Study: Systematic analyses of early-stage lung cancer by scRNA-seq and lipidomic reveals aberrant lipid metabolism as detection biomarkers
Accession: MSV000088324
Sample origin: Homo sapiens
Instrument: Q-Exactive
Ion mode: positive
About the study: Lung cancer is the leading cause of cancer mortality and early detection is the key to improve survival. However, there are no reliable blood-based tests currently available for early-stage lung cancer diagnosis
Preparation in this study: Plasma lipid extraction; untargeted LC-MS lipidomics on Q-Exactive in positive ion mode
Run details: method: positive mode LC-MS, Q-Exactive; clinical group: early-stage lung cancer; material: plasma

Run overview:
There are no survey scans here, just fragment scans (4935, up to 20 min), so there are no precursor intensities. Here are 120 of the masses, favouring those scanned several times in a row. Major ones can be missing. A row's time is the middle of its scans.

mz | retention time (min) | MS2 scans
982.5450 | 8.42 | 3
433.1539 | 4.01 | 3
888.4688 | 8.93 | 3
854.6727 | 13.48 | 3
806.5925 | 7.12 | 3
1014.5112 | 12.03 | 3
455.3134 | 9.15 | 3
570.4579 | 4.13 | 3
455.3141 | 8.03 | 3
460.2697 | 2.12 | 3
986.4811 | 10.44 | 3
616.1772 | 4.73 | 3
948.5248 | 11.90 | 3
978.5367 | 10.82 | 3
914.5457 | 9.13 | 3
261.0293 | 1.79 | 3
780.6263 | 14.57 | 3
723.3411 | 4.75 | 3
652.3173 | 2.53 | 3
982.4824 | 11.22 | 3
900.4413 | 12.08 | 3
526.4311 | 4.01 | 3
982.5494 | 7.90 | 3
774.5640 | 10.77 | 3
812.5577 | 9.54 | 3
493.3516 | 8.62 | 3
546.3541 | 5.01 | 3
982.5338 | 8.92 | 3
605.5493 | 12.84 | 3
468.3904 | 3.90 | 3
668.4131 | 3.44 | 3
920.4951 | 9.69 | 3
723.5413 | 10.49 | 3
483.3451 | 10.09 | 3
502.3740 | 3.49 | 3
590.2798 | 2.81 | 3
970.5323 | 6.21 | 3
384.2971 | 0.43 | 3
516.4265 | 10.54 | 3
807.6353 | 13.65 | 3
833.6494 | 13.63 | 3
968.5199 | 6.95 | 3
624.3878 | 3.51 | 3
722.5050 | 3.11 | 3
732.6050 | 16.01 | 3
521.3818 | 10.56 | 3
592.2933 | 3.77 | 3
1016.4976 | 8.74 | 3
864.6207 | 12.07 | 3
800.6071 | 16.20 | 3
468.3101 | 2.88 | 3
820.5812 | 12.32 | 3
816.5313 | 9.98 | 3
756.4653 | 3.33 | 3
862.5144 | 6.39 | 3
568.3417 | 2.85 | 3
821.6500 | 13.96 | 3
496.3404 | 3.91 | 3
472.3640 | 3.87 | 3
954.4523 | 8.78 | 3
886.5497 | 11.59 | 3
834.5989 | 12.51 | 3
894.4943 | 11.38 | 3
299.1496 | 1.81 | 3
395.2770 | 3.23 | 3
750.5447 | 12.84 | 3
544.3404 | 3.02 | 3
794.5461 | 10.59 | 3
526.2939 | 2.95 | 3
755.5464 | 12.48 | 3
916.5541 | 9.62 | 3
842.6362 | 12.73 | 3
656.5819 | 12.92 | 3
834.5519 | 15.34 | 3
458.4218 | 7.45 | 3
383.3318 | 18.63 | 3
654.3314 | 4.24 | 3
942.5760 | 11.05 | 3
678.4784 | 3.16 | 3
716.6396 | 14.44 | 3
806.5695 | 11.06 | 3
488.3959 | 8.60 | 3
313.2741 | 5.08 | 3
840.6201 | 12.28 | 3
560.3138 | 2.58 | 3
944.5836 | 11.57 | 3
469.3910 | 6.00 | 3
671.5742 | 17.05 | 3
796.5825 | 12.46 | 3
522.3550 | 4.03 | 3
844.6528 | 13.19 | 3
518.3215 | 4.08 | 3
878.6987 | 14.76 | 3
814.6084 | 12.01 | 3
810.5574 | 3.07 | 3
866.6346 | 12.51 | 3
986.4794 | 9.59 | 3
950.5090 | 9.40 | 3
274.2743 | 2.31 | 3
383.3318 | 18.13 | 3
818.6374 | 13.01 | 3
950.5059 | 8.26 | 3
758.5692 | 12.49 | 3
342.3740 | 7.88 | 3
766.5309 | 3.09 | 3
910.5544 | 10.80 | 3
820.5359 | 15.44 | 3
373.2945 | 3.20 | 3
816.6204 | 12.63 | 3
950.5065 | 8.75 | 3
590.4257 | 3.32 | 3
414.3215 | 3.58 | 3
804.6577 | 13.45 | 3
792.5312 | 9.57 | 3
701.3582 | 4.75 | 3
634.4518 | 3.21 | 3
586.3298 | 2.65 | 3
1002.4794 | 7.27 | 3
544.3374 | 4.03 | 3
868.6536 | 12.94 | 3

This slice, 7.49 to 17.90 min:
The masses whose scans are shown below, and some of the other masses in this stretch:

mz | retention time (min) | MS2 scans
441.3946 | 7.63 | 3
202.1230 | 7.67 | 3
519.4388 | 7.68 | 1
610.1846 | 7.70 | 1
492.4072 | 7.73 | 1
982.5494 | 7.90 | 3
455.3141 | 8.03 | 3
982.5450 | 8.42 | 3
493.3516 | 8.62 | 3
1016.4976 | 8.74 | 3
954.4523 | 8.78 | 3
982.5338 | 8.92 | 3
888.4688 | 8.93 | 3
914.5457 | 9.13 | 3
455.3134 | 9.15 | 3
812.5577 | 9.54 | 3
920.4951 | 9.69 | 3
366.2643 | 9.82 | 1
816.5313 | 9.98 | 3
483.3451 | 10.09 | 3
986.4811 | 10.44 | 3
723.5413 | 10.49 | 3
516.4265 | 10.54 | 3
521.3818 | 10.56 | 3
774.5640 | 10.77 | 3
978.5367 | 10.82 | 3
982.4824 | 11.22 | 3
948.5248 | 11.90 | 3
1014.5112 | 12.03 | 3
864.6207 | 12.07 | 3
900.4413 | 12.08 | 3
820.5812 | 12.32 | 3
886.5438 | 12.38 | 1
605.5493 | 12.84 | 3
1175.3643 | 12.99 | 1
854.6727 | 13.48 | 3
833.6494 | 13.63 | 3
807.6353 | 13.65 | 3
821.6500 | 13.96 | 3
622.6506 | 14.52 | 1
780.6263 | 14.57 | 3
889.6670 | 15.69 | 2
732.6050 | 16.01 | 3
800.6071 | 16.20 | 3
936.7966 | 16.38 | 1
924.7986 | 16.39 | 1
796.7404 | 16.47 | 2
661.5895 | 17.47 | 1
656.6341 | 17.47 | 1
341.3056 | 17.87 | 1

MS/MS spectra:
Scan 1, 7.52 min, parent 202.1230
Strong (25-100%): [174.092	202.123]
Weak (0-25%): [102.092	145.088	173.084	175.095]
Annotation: Tentatively 6-ethoxy-2,4-dimethylquinoline, CCOc1ccc2nc(C)cc(C)c2c1 (C13H15NO, [M+H]+). Likely class: Quinolines and derivatives.
Possible structures for C13H15NO [M+H]+ (probability):
  6-ethoxy-2,4-dimethylquinoline, CCOc1ccc2nc(C)cc(C)c2c1, p=0.67
  other, p=0.33
Assigned peaks:
  174.092 C11H12NO+
  202.123 precursor

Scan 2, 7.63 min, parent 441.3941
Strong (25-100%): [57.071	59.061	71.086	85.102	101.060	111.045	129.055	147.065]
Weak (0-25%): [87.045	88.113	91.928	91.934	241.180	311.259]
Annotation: C27H53O4+; most likely C27H52O4 as [M+H]+. No structure assigned. Likely class: Fatty Acyls.
Possible structures for C27H52O4 [M+H]+ (probability):
  CCCCCCCCCCCCCOC(=O)CCCCC(=O)OCCCCCCCC (in silico), p=0.14
  other, p=0.86
Assigned peaks:
  57.071 C4H9+
  71.086 C5H11+
  85.102 C6H13+
  87.045 C4H7O2+
  101.060 C5H9O2+
  111.045 C6H7O2+
  129.055 C6H9O3+
  147.065 C6H11O4+
  241.180 C14H25O3+
  311.259 C19H35O3+

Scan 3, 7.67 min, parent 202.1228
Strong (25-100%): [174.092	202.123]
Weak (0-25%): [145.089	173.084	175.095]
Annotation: Tentatively 6-ethoxy-2,4-dimethylquinoline, CCOc1ccc2nc(C)cc(C)c2c1 (C13H15NO, [M+H]+). Likely class: Quinolines and derivatives.
Possible structures for C13H15NO [M+H]+ (probability):
  6-ethoxy-2,4-dimethylquinoline, CCOc1ccc2nc(C)cc(C)c2c1, p=0.67
  other, p=0.33
Assigned peaks:
  174.092 C11H12NO+
  202.123 precursor

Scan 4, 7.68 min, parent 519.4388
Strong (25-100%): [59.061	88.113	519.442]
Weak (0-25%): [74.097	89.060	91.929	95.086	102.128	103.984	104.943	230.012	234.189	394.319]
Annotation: Composition C31H60NaO4+; not identified further. Another ion of the same compound would help confirm this.

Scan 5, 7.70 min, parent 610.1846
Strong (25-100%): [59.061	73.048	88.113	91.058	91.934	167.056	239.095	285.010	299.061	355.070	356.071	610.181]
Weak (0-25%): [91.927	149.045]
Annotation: Reads as siloxane background ion.

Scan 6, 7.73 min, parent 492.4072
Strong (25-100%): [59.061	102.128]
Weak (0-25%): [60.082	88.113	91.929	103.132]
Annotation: Ion formula probably C30H54NO4+.
Assigned peaks:
  60.082 C3H10N+
  88.113 C5H14N+
  102.128 C6H16N+

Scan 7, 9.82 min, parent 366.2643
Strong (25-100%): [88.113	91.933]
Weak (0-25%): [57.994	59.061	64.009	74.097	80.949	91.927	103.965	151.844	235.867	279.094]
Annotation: Ion formula probably C21H36NO4+.
Assigned peaks:
  74.097 C4H12N+
  88.113 C5H14N+

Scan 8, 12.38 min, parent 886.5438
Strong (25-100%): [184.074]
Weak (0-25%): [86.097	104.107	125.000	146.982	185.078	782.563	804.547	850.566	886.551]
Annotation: Small ions: 104.107 C5H14NO+, 86.097 C5H12N+. Formula: undetermined. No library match.

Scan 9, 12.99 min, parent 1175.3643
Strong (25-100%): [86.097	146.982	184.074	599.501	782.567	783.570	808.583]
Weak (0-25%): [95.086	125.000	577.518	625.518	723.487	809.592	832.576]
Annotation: Small ions: 95.086 C7H11+, 86.097 C5H12N+. Formula: undetermined. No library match.

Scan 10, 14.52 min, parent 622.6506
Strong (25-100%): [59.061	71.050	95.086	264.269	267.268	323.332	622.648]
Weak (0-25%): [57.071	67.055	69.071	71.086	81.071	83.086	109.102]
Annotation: Ion formula probably C41H84NO2+.
Assigned peaks:
  57.071 C4H9+
  67.055 C5H7+
  69.071 C5H9+
  71.050 C4H7O+
  71.086 C5H11+
  81.071 C6H9+
  83.086 C6H11+
  95.086 C7H11+
  109.102 C8H13+
  264.269 C18H34N+
  267.268 C18H35O+
  323.332 C22H43O+
  622.648 precursor

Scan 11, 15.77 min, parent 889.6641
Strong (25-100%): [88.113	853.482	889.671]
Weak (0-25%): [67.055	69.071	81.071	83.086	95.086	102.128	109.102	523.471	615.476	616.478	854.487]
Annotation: Ion formula probably C55H94KO6+. Another ion of the same compound would help confirm this.

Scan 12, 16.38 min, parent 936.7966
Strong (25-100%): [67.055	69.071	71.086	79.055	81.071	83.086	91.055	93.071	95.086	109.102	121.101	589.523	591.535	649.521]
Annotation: [M+NH4]+ of TG 57:7, C60H102O6 (rule-based lipid annotation). Only the total of carbons and double bonds is known.
Assigned peaks:
  67.055 C5H7+
  69.071 C5H9+
  71.086 C5H11+
  79.055 C6H7+
  81.071 C6H9+
  83.086 C6H11+
  91.055 C7H7+
  93.071 C7H9+
  95.086 C7H11+
  109.102 C8H13+
  121.101 C9H13+
  589.523 C38H69O4+
  591.535 C38H71O4+
  649.521 C43H69O4+

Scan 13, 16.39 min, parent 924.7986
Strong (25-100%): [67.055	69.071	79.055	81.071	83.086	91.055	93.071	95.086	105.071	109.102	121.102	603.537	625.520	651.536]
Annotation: Lipid: TG 56:6 (C59H102O6, [M+NH4]+).
Assigned peaks:
  67.055 C5H7+
  69.071 C5H9+
  79.055 C6H7+
  81.071 C6H9+
  83.086 C6H11+
  91.055 C7H7+
  93.071 C7H9+
  95.086 C7H11+
  105.071 C8H9+
  109.102 C8H13+
  121.102 C9H13+
  603.537 C39H71O4+
  625.520 C41H69O4+
  651.536 C43H71O4+

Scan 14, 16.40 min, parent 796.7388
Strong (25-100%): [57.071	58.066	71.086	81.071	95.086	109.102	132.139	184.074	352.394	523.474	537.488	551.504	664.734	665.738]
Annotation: Precursor ion composition C49H98NO6+; no structure assigned.
Assigned peaks:
  57.071 C4H9+
  58.066 C3H8N+
  71.086 C5H11+
  81.071 C6H9+
  95.086 C7H11+
  109.102 C8H13+
  132.139 C7H18NO+
  352.394 C24H50N+
  523.474 C33H63O4+
  537.488 C34H65O4+
  551.504 C35H67O4+
  664.734 C45H94NO+

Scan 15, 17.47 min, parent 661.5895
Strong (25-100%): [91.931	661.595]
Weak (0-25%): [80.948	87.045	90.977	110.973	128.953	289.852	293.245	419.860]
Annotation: Composition C44H78NaO2+; not identified further. Another ion of the same compound would help confirm this.

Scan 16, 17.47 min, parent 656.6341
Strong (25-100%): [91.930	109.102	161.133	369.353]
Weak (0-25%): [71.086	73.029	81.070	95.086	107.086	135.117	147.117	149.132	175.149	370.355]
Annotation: CE 17:0, C44H78O2, [M+NH4]+; cholesteryl ester by its class-specific fragments.
Assigned peaks:
  71.086 C5H11+
  73.029 C3H5O2+
  81.070 C6H9+
  95.086 C7H11+
  107.086 C8H11+
  109.102 C8H13+
  135.117 C10H15+
  147.117 C11H15+
  149.132 C11H17+
  161.133 C12H17+
  175.149 C13H19+
  369.353 C27H45+

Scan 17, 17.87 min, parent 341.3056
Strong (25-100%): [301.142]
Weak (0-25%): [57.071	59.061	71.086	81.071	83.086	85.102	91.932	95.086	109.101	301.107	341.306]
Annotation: Composition C21H41O3+; not identified further. Much of the strong signal is not assigned to this ion.

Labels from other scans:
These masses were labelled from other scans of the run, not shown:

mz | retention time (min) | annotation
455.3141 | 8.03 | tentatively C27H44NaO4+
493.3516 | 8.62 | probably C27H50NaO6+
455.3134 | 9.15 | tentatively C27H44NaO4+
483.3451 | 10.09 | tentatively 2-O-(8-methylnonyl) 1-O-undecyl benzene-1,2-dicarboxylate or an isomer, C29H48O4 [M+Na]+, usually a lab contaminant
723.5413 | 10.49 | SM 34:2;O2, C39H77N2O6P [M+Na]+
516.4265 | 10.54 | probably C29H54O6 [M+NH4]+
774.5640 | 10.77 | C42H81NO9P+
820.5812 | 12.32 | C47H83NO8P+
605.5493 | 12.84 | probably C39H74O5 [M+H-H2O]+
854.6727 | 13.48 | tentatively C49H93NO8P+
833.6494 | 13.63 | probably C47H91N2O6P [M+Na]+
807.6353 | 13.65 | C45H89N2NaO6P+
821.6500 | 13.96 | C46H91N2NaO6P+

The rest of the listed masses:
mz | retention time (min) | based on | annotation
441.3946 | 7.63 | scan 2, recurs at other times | probably C27H52O4 [M+H]+ (perhaps background, or a peak's tail)
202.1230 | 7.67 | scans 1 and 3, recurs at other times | tentatively 6-ethoxy-2,4-dimethylquinoline, C13H15NO [M+H]+ (perhaps background, or a peak's tail)
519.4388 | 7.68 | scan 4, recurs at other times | probably C31H60NaO4+ (perhaps background, or a peak's tail)
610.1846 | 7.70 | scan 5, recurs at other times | probably a siloxane background ion (perhaps background, or a peak's tail)
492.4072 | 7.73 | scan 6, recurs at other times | tentatively C30H54NO4+ (perhaps background, or a peak's tail)
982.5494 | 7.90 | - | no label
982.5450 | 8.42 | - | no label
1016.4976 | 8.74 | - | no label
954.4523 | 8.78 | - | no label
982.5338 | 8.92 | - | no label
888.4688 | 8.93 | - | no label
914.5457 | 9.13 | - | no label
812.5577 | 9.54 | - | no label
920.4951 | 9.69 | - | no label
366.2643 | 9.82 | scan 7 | tentatively C21H36NO4+
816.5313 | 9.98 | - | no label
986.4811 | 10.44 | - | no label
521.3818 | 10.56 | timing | probably [M+Na]+ of the molecule that gives 516.4265 (C29H54O6)
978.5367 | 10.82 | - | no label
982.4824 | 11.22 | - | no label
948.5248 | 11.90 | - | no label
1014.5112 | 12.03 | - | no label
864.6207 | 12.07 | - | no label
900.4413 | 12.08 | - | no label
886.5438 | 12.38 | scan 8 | no label
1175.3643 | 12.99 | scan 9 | no label
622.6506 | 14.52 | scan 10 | tentatively C41H84NO2+
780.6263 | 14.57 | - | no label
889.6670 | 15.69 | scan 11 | tentatively C55H94KO6+
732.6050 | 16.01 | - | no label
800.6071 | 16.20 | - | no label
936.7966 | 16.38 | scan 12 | TG 57:7, C60H102O6 [M+NH4]+
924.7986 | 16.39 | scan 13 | TG 56:6, C59H102O6 [M+NH4]+
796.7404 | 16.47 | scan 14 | C49H98NO6+
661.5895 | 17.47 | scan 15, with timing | probably [M+Na]+ of the molecule that gives 656.6341 (CE 17:0)
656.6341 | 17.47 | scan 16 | CE 17:0, C44H78O2 [M+NH4]+
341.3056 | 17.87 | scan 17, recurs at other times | probably C21H41O3+ (the spectrum may be mixed) (perhaps background, or a peak's tail)

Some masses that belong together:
- At 10.54 min, 2 masses probably come from one molecule, C29H54O6: 516.4265 [M+NH4]+ and 521.3818 [M+Na]+.
- At 17.47 min, 2 masses probably come from one molecule, CE 17:0 (C44H78O2): 656.6341 [M+NH4]+ and 661.5895 [M+Na]+.